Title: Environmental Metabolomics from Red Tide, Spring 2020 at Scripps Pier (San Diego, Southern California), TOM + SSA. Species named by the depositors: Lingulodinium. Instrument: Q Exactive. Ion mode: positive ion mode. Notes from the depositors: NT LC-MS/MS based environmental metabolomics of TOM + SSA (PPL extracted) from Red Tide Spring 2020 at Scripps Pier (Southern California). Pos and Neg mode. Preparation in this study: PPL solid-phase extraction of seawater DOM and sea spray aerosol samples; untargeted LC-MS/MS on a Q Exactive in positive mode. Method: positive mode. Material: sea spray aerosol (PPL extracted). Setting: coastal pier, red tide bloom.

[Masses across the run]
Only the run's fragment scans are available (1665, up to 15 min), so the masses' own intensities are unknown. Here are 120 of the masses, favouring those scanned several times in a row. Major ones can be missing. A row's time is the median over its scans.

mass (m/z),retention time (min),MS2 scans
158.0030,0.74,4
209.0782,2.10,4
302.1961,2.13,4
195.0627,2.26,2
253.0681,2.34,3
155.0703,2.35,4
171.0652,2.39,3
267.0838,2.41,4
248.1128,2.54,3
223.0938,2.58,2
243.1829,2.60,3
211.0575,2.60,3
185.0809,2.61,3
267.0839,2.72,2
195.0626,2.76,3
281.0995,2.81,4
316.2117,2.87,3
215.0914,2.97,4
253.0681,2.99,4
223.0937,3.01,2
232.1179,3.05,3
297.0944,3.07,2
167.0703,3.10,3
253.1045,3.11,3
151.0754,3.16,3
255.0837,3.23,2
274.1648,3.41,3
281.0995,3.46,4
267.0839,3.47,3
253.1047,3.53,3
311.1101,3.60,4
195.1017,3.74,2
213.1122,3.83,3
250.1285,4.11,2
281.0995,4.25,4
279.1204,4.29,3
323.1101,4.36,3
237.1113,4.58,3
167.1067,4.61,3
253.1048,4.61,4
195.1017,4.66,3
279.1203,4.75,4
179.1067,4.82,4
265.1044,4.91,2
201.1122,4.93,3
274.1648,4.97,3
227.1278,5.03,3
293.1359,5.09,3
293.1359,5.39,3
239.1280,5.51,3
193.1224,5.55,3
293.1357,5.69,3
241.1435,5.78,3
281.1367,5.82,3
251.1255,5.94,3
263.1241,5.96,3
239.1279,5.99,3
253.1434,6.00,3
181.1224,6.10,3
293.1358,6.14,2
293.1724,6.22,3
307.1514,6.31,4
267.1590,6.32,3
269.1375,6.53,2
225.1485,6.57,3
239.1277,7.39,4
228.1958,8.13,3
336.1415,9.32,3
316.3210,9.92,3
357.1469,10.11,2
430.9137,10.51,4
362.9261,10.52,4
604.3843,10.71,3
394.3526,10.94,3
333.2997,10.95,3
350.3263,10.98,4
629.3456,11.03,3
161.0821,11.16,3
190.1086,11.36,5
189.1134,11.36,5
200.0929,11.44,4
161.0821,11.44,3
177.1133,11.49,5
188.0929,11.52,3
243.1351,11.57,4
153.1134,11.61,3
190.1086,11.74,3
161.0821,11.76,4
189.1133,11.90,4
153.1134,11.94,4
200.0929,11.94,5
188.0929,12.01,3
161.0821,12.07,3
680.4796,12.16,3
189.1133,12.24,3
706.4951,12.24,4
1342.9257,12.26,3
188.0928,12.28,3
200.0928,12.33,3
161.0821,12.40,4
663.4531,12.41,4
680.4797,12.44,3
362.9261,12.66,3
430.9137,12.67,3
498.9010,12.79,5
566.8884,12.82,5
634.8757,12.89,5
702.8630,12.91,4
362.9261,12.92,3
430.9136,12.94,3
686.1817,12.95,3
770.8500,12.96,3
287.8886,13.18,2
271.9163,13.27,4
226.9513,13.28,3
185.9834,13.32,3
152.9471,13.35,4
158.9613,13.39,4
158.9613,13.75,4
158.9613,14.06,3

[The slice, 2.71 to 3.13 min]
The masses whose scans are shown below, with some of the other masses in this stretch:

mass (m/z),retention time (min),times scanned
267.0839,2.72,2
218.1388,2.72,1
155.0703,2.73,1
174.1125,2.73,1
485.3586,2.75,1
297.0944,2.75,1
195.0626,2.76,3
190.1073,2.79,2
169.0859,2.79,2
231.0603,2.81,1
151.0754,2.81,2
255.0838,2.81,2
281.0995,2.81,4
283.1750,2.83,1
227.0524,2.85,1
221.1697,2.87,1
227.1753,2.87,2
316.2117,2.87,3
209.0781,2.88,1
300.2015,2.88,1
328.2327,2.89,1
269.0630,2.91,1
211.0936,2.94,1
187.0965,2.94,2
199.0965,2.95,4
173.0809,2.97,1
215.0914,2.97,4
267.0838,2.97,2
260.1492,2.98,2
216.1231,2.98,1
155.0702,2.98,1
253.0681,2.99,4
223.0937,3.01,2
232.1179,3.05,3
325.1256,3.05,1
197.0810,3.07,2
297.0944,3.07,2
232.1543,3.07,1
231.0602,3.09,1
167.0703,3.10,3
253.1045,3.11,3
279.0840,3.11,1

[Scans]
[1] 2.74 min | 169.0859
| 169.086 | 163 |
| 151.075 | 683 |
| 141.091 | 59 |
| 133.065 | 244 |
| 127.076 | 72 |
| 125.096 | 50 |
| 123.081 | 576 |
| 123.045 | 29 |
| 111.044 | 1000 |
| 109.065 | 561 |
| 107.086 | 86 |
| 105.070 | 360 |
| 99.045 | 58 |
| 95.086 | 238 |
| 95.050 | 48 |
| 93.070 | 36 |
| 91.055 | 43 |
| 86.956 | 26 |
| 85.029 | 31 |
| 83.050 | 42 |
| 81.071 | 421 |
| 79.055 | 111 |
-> Ion formula C9H13O3+; adduct and structure open.
Chance of each structure for C9H12O3 [M+H]+:
- 3-methyl-2-(3-oxobutyl)-2H-furan-5-one, CC(=O)CCC1OC(=O)C=C1C 0.09
- Epoxyoxophorone, CC1(C)CC(=O)C2OC2(C)C1=O 0.04
- 2-(3-oxobutyl)cyclopentane-1,3-dione, CC(=O)CCC1C(=O)CCC1=O 0.03
- CC(=O)CCC1=C(C)COC1=O (in silico) 0.03
- not listed 0.81
Fragment ions:
- 79.055 = C6H7+
- 81.071 = C6H9+
- 83.050 = C5H7O+
- 91.055 = C7H7+
- 95.050 = C6H7O+
- 95.086 = C7H11+
- 99.045 = C5H7O2+
- 105.070 = C8H9+
- 107.086 = C8H11+
- 109.065 = C7H9O+
- 111.044 = C6H7O2+
- 123.081 = C8H11O+
- 125.096 = C8H13O+
- 127.076 = C7H11O2+
- 133.065 = C9H9O+
- 141.091 = C8H13O2+
- 151.075 = C9H11O2+
- 169.086 = C9H13O3+ (precursor)

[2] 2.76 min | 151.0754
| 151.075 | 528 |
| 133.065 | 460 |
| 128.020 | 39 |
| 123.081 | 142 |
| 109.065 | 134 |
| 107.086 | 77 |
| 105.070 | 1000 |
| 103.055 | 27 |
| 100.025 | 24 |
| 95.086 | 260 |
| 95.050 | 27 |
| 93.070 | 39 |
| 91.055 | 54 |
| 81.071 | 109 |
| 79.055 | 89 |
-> Ion formula C9H11O2+; adduct and structure open.
Fragment ions:
- 79.055 = C6H7+
- 81.071 = C6H9+
- 91.055 = C7H7+
- 95.086 = C7H11+
- 105.070 = C8H9+
- 107.086 = C8H11+
- 109.065 = C7H9O+
- 123.081 = C8H11O+
- 133.065 = C9H9O+
- 151.075 = C9H11O2+ (precursor)

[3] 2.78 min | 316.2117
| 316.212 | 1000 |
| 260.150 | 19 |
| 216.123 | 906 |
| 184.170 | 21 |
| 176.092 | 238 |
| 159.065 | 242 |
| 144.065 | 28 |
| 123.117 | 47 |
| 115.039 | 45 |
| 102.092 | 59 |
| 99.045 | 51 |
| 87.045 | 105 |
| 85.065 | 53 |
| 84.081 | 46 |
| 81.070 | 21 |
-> Likely formula C16H29NO5 ([M+H]+, ion C16H30NO5+).
Chance of each structure for C16H29NO5 [M+H]+:
- COC(=O)CCC(=O)OCCN1C(C)(C)CC(O)CC1(C)C 0.60
- C=C(CC(=O)OC)OOCCN1C(C)(C)CC(O)CC1(C)C 0.06
- COC(=O)CCC(=O)OCCN1C(C)(C)CCC(O)C1(C)C 0.03
- not listed 0.31
Fragment ions:
- 84.081 = C5H10N+
- 85.065 = C5H9O+
- 87.045 = C4H7O2+
- 99.045 = C5H7O2+
- 102.092 = C5H12NO+
- 115.039 = C5H7O3+
- 123.117 = C9H15+
- 159.065 = C7H11O4+
- 176.092 = C7H14NO4+
- 216.123 = C10H18NO4+
- 316.212 = C16H30NO5+ (precursor)

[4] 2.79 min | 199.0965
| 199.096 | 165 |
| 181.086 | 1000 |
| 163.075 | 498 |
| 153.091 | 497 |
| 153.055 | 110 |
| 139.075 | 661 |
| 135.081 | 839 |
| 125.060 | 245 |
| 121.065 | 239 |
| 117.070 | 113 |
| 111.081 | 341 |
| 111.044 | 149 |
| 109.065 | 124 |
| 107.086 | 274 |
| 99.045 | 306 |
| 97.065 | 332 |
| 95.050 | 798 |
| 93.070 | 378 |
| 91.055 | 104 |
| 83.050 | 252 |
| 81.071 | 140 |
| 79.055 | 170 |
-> Level 3: related to the [M+H]+ ion of Hydroxyphenyllactic acid, O=C(O)C(O)Cc1ccc(O)cc1, with +CH4 (+16.0313 Da). Ion C10H15O4+, neutral C10H14O4. The link is tentative.
Fragment ions:
- 79.055 = C6H7+
- 81.071 = C6H9+
- 91.055 = C7H7+
- 93.070 = C7H9+
- 95.050 = C6H7O+
- 97.065 = C6H9O+
- 107.086 = C8H11+
- 109.065 = C7H9O+
- 111.081 = C7H11O+
- 121.065 = C8H9O+
- 135.081 = C9H11O+
- 139.075 = C8H11O2+
- 153.091 = C9H13O2+
- 163.075 = C10H11O2+
- 181.086 = C10H13O3+
- 199.096 = C10H15O4+ (precursor)

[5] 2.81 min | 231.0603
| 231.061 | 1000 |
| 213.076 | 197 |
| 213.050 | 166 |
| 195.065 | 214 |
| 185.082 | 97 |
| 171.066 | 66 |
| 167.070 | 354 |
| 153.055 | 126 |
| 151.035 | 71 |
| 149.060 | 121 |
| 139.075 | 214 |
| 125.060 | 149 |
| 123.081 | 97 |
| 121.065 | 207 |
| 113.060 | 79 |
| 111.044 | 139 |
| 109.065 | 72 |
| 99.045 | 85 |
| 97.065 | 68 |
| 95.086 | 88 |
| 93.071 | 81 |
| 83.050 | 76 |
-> Losses from the precursor: H2O to 213.050. Fragments with one fitting formula: 99.045 C5H7O2+.

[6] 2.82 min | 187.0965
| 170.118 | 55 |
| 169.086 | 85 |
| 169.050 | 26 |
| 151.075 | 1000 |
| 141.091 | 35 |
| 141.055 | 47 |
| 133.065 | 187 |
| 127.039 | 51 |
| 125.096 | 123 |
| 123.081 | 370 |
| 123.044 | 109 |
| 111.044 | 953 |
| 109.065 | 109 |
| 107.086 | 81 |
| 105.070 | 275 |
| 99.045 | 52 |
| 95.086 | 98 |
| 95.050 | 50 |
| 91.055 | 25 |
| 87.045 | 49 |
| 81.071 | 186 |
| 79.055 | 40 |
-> Ion formula C9H15O4+; adduct and structure open.
Fragment ions:
- 81.071 = C6H9+
- 87.045 = C4H7O2+
- 95.050 = C6H7O+
- 95.086 = C7H11+
- 99.045 = C5H7O2+
- 105.070 = C8H9+
- 107.086 = C8H11+
- 109.065 = C7H9O+
- 111.044 = C6H7O2+
- 123.044 = C7H7O2+
- 123.081 = C8H11O+
- 125.096 = C8H13O+
- 127.039 = C6H7O3+
- 133.065 = C9H9O+
- 141.055 = C7H9O3+
- 151.075 = C9H11O2+
- 169.086 = C9H13O3+

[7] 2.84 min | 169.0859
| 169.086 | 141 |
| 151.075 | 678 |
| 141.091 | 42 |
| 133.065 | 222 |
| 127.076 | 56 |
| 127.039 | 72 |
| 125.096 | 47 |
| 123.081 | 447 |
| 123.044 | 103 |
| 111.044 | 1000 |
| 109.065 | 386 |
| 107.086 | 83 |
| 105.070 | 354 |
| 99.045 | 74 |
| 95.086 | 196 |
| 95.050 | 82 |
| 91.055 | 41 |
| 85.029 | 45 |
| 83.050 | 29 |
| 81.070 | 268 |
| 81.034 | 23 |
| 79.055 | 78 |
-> Ion formula C9H13O3+; adduct and structure open.
Fragment ions:
- 79.055 = C6H7+
- 81.070 = C6H9+
- 85.029 = C4H5O2+
- 91.055 = C7H7+
- 95.050 = C6H7O+
- 95.086 = C7H11+
- 99.045 = C5H7O2+
- 105.070 = C8H9+
- 107.086 = C8H11+
- 109.065 = C7H9O+
- 111.044 = C6H7O2+
- 123.044 = C7H7O2+
- 123.081 = C8H11O+
- 125.096 = C8H13O+
- 127.039 = C6H7O3+
- 127.076 = C7H11O2+
- 133.065 = C9H9O+
- 141.091 = C8H13O2+
- 151.075 = C9H11O2+
- 169.086 = C9H13O3+ (precursor)

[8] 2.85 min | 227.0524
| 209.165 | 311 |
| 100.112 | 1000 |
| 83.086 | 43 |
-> Ion formula C8H12NaO6+; adduct and structure open. This scan alone may not settle the call. Much of the strong signal is not assigned to this ion.

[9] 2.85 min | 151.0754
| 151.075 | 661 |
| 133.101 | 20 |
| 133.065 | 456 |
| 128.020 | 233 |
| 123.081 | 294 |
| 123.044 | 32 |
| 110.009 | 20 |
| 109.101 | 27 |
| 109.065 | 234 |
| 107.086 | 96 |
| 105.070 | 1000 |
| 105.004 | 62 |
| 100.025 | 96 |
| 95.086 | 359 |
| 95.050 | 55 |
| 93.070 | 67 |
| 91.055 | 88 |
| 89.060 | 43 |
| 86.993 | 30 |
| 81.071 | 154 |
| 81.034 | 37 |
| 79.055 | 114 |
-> Ion formula C9H11O2+; adduct and structure open.
Fragment ions:
- 79.055 = C6H7+
- 81.071 = C6H9+
- 91.055 = C7H7+
- 93.070 = C7H9+
- 95.050 = C6H7O+
- 95.086 = C7H11+
- 105.070 = C8H9+
- 107.086 = C8H11+
- 109.065 = C7H9O+
- 123.081 = C8H11O+
- 133.065 = C9H9O+
- 151.075 = C9H11O2+ (precursor)

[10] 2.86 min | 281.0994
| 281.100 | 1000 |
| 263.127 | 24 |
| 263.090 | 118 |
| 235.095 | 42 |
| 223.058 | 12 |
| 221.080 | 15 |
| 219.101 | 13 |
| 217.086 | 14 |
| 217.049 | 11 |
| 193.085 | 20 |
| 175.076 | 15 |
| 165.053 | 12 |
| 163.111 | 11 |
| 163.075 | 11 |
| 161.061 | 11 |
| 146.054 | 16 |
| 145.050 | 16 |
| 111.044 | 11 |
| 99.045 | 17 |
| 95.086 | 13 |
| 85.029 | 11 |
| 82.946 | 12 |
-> Tentative composition C12H18NaO6+.
Fragment ions:
- 85.029 = C4H5O2+
- 95.086 = C7H11+
- 99.045 = C5H7O2+
- 111.044 = C6H7O2+
- 145.050 = C6H9O4+
- 161.061 = C10H9O2+
- 163.075 = C10H11O2+
- 163.111 = C11H15O+
- 165.053 = C7H10NaO3+
- 175.076 = C11H11O2+
- 223.058 = C9H12NaO5+
- 235.095 = C11H16NaO4+
- 263.090 = C12H16NaO5+
- 281.100 = C12H18NaO6+ (precursor)

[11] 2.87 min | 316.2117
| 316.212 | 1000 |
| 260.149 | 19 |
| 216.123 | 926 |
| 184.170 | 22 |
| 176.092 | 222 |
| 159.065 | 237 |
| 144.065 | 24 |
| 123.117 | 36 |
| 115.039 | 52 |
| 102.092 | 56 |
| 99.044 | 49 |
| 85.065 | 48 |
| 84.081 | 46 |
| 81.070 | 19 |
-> Likely formula C16H29NO5 ([M+H]+, ion C16H30NO5+).
Chance of each structure for C16H29NO5 [M+H]+:
- COC(=O)CCC(=O)OCCN1C(C)(C)CC(O)CC1(C)C 0.60
- C=C(CC(=O)OC)OOCCN1C(C)(C)CC(O)CC1(C)C 0.06
- COC(=O)CCC(=O)OCCN1C(C)(C)CCC(O)C1(C)C 0.03
- not listed 0.31
Fragment ions:
- 84.081 = C5H10N+
- 85.065 = C5H9O+
- 99.044 = C5H7O2+
- 102.092 = C5H12NO+
- 115.039 = C5H7O3+
- 159.065 = C7H11O4+
- 176.092 = C7H14NO4+
- 216.123 = C10H18NO4+
- 316.212 = C16H30NO5+ (precursor)

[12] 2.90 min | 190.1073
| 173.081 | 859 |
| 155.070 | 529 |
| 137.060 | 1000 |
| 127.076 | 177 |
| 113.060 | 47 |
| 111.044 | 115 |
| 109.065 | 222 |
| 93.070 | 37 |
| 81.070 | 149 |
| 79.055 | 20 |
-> Ion formula C8H16NO4+; adduct and structure open.
Fragment ions:
- 81.070 = C6H9+
- 109.065 = C7H9O+
- 111.044 = C6H7O2+
- 113.060 = C6H9O2+
- 127.076 = C7H11O2+
- 137.060 = C8H9O2+
- 155.070 = C8H11O3+
- 173.081 = C8H13O4+

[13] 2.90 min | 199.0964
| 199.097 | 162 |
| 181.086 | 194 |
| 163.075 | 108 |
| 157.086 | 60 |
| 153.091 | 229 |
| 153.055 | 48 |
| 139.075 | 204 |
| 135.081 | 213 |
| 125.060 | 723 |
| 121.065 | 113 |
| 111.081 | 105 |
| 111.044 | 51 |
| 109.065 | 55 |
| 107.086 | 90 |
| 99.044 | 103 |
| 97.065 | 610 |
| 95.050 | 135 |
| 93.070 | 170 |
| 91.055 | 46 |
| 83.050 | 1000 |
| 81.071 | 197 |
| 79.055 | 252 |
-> Ion formula C10H15O4+; adduct and structure open.
Fragment ions:
- 79.055 = C6H7+
- 81.071 = C6H9+
- 83.050 = C5H7O+
- 91.055 = C7H7+
- 93.070 = C7H9+
- 95.050 = C6H7O+
- 97.065 = C6H9O+
- 99.044 = C5H7O2+
- 107.086 = C8H11+
- 109.065 = C7H9O+
- 111.044 = C6H7O2+
- 111.081 = C7H11O+
- 121.065 = C8H9O+
- 125.060 = C7H9O2+
- 135.081 = C9H11O+
- 139.075 = C8H11O2+
- 153.055 = C8H9O3+
- 153.091 = C9H13O2+
- 157.086 = C8H13O3+
- 163.075 = C10H11O2+
- 181.086 = C10H13O3+
- 199.097 = C10H15O4+ (precursor)

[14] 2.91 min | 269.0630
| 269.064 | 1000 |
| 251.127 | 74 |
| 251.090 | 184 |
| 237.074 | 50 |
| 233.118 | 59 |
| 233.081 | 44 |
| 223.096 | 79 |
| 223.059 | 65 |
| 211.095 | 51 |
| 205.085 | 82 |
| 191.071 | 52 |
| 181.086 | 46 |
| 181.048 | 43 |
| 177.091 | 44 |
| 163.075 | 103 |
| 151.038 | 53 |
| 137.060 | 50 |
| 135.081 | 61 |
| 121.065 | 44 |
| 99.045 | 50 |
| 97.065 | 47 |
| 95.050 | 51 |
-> Likely formula C10H14O7 ([M+Na]+, ion C10H14NaO7+).
Fragment ions:
- 95.050 = C6H7O+
- 97.065 = C6H9O+
- 99.045 = C5H7O2+
- 121.065 = C8H9O+
- 137.060 = C8H9O2+
- 151.038 = C6H8NaO3+
- 181.048 = C7H10NaO4+
- 223.059 = C9H12NaO5+
- 269.064 = C10H14NaO7+ (precursor)

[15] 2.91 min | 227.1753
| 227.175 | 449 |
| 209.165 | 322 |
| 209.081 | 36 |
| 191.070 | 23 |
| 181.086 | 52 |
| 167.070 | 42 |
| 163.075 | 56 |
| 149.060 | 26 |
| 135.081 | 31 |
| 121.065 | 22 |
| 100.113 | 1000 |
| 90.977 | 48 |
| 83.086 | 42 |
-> Ion formula C12H23N2O2+; adduct and structure open.
Fragment ions:
- 83.086 = C6H11+
- 100.113 = C6H14N+
- 209.165 = C12H21N2O+
- 227.175 = C12H23N2O2+ (precursor)

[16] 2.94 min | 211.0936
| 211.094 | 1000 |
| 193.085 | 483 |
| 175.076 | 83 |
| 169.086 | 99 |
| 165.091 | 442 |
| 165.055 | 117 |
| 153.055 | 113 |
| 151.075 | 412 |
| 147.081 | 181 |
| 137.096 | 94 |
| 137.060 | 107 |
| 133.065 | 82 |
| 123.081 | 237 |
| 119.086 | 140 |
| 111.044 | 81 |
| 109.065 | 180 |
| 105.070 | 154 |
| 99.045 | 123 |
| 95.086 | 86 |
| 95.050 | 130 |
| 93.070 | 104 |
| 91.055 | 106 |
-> Tentative composition C9H16NaO4+. The call may need more than this one scan.
Chance of each structure for C9H16O4 [M+Na]+:
- Azelaic acid, O=C(O)CCCCCCCC(=O)O 0.19
- Eucommiol, OCCC1C(CO)=C(CO)CC1O 0.03
- not listed 0.78
Fragment ions:
- 91.055 = C7H7+
- 93.070 = C7H9+
- 95.050 = C6H7O+
- 95.086 = C7H11+
- 99.045 = C5H7O2+
- 105.070 = C8H9+
- 109.065 = C7H9O+
- 111.044 = C6H7O2+
- 119.086 = C9H11+
- 123.081 = C8H11O+
- 133.065 = C9H9O+
- 137.060 = C8H9O2+
- 137.096 = C9H13O+
- 151.075 = C9H11O2+
- 169.086 = C9H13O3+
- 193.085 = C9H14NaO3+
- 211.094 = C9H16NaO4+ (precursor)

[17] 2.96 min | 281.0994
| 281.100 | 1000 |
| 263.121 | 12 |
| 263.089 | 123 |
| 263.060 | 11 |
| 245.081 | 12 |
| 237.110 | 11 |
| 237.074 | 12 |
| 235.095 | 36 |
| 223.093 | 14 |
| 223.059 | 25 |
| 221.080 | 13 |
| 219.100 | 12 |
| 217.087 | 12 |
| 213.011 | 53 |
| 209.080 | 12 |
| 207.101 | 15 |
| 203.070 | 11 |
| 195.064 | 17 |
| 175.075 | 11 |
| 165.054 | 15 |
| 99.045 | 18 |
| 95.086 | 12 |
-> Likely formula C12H18O6 ([M+Na]+, ion C12H18NaO6+).
Fragment ions:
- 95.086 = C7H11+
- 99.045 = C5H7O2+
- 165.054 = C7H10NaO3+
- 175.075 = C11H11O2+
- 195.064 = C8H12NaO4+
- 207.101 = C12H15O3+
- 209.080 = C9H14NaO4+
- 219.100 = C11H16NaO3+
- 221.080 = C10H14NaO4+
- 223.059 = C9H12NaO5+
- 235.095 = C11H16NaO4+
- 237.074 = C10H14NaO5+
- 237.110 = C11H18NaO4+
- 263.089 = C12H16NaO5+
- 281.100 = C12H18NaO6+ (precursor)

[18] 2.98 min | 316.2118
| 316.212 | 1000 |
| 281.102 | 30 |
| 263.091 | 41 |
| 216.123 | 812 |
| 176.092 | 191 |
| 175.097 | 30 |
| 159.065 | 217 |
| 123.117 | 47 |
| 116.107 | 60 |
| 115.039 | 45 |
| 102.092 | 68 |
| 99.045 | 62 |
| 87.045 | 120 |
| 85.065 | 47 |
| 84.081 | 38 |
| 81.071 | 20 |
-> Likely formula C16H29NO5 ([M+H]+, ion C16H30NO5+).
Chance of each structure for C16H29NO5 [M+H]+:
- COC(=O)CCC(=O)OCCN1C(C)(C)CC(O)CC1(C)C 0.59
- C=C(CC(=O)OC)OOCCN1C(C)(C)CC(O)CC1(C)C 0.06
- COC(=O)CCC(=O)OCCN1C(C)(C)CCC(O)C1(C)C 0.03
- not listed 0.32
Fragment ions:
- 84.081 = C5H10N+
- 85.065 = C5H9O+
- 87.045 = C4H7O2+
- 99.045 = C5H7O2+
- 102.092 = C5H12NO+
- 115.039 = C5H7O3+
- 116.107 = C6H14NO+
- 123.117 = C9H15+
- 159.065 = C7H11O4+
- 176.092 = C7H14NO4+
- 216.123 = C10H18NO4+
- 316.212 = C16H30NO5+ (precursor)

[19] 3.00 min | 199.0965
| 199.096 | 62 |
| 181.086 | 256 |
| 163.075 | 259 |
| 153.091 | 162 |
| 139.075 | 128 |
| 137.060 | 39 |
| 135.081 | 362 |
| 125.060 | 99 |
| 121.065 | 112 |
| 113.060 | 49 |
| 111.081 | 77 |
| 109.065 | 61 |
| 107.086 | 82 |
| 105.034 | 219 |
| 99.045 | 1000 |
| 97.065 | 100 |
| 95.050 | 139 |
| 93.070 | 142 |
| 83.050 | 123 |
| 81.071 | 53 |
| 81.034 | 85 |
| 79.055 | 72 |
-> Ion formula C10H15O4+; adduct and structure open.
Fragment ions:
- 79.055 = C6H7+
- 81.034 = C5H5O+
- 81.071 = C6H9+
- 83.050 = C5H7O+
- 93.070 = C7H9+
- 95.050 = C6H7O+
- 97.065 = C6H9O+
- 99.045 = C5H7O2+
- 105.034 = C7H5O+
- 107.086 = C8H11+
- 109.065 = C7H9O+
- 111.081 = C7H11O+
- 113.060 = C6H9O2+
- 121.065 = C8H9O+
- 125.060 = C7H9O2+
- 135.081 = C9H11O+
- 139.075 = C8H11O2+
- 153.091 = C9H13O2+
- 163.075 = C10H11O2+
- 181.086 = C10H13O3+
- 199.096 = C10H15O4+ (precursor)

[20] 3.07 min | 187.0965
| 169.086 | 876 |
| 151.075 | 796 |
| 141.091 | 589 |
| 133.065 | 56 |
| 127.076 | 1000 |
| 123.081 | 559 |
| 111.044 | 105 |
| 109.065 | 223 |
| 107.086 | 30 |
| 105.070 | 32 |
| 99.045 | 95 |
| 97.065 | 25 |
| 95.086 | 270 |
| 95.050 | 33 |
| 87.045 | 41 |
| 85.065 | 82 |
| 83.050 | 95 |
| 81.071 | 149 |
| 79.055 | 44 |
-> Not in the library, but it fragments like Hydroxyphenyllactic acid (O=C(O)C(O)Cc1ccc(O)cc1) offset by +4.0313 = +H4. Likely C9H14O4, observed as [M+H]+. The link is tentative.
Fragment ions:
- 79.055 = C6H7+
- 81.071 = C6H9+
- 95.050 = C6H7O+
- 95.086 = C7H11+
- 97.065 = C6H9O+
- 109.065 = C7H9O+
- 123.081 = C8H11O+
- 127.076 = C7H11O2+
- 141.091 = C8H13O2+
- 151.075 = C9H11O2+
- 169.086 = C9H13O3+

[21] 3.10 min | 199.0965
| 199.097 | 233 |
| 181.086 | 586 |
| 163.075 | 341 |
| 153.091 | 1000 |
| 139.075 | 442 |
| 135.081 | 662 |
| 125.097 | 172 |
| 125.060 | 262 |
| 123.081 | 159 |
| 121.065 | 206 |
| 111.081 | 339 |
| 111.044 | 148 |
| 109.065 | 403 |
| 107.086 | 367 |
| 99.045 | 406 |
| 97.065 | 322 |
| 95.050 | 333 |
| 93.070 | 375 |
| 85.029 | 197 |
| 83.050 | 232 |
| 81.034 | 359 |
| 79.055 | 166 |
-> Likely formula C10H14O4 ([M+H]+, ion C10H15O4+).
Fragment ions:
- 79.055 = C6H7+
- 81.034 = C5H5O+
- 83.050 = C5H7O+
- 85.029 = C4H5O2+
- 93.070 = C7H9+
- 95.050 = C6H7O+
- 97.065 = C6H9O+
- 99.045 = C5H7O2+
- 107.086 = C8H11+
- 109.065 = C7H9O+
- 111.044 = C6H7O2+
- 111.081 = C7H11O+
- 121.065 = C8H9O+
- 123.081 = C8H11O+
- 125.060 = C7H9O2+
- 125.097 = C8H13O+
- 135.081 = C9H11O+
- 139.075 = C8H11O2+
- 153.091 = C9H13O2+
- 163.075 = C10H11O2+
- 181.086 = C10H13O3+
- 199.097 = C10H15O4+ (precursor)

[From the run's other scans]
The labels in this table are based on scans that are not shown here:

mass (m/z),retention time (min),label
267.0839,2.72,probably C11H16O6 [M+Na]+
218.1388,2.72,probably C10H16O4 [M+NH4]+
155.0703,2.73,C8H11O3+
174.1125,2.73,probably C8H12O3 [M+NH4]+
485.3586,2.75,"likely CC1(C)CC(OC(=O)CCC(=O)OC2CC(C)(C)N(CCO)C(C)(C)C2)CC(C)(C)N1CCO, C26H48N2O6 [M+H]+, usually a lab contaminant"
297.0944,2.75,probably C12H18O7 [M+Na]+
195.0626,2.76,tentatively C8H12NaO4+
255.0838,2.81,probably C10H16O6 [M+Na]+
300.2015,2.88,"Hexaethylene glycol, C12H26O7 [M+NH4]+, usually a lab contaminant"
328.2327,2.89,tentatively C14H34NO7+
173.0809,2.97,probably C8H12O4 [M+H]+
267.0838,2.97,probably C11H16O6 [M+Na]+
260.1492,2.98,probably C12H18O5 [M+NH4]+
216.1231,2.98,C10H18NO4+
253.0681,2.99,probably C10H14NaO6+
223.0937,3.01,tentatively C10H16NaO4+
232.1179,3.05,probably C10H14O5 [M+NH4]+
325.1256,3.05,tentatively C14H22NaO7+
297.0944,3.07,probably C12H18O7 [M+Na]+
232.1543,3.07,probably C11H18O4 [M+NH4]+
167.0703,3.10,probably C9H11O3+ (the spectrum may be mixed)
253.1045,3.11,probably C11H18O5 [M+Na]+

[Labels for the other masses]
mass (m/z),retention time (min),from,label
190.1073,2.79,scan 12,C8H16NO4+
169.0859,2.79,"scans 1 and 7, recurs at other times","C9H13O3+ (perhaps background, or a peak's tail)"
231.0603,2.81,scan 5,unassigned
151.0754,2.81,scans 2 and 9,C9H11O2+
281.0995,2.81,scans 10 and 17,probably C12H18O6 [M+Na]+
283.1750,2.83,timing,"probably [M+H]+ of the molecule that gives 300.2015 (Hexaethylene glycol), usually a lab contaminant"
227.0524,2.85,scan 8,probably C8H12NaO6+ (the spectrum may be mixed)
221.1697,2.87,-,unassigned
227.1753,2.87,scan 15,C12H23N2O2+
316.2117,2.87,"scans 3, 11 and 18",probably C16H29NO5 [M+H]+
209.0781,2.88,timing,probably [M+Na]+ of the molecule that gives 187.0965 (C9H14O4)
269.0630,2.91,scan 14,probably C10H14O7 [M+Na]+
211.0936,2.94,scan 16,tentatively C9H16NaO4+
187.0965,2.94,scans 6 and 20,probably C9H14O4 [M+H]+
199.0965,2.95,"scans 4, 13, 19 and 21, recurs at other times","probably C10H14O4 [M+H]+ (perhaps background, or a peak's tail)"
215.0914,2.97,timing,probably [M+H]+ of the molecule that gives 232.1179 (C10H14O5)
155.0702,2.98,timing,probably [M+H-H2O]+ of the molecule that gives 173.0809 (C8H12O4)
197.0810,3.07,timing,probably [M+H-H2O]+ of the molecule that gives 232.1179 (C10H14O5)
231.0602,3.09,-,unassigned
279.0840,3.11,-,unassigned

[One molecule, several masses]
- At 2.88 min, 2 masses probably come from one molecule, Hexaethylene glycol (C12H26O7), usually a lab contaminant: 300.2015 [M+NH4]+ and 283.1750 [M+H]+.
- At 2.94 min, 2 masses probably come from one molecule, C9H14O4: 187.0965 [M+H]+ and 209.0781 [M+Na]+.
- At 2.97 min, 2 masses probably come from one molecule, C8H12O4: 173.0809 [M+H]+ and 155.0702 [M+H-H2O]+.
- At 3.05 min, 3 masses probably come from one molecule, C10H14O5: 232.1179 [M+NH4]+, 215.0914 [M+H]+ and 197.0810 [M+H-H2O]+.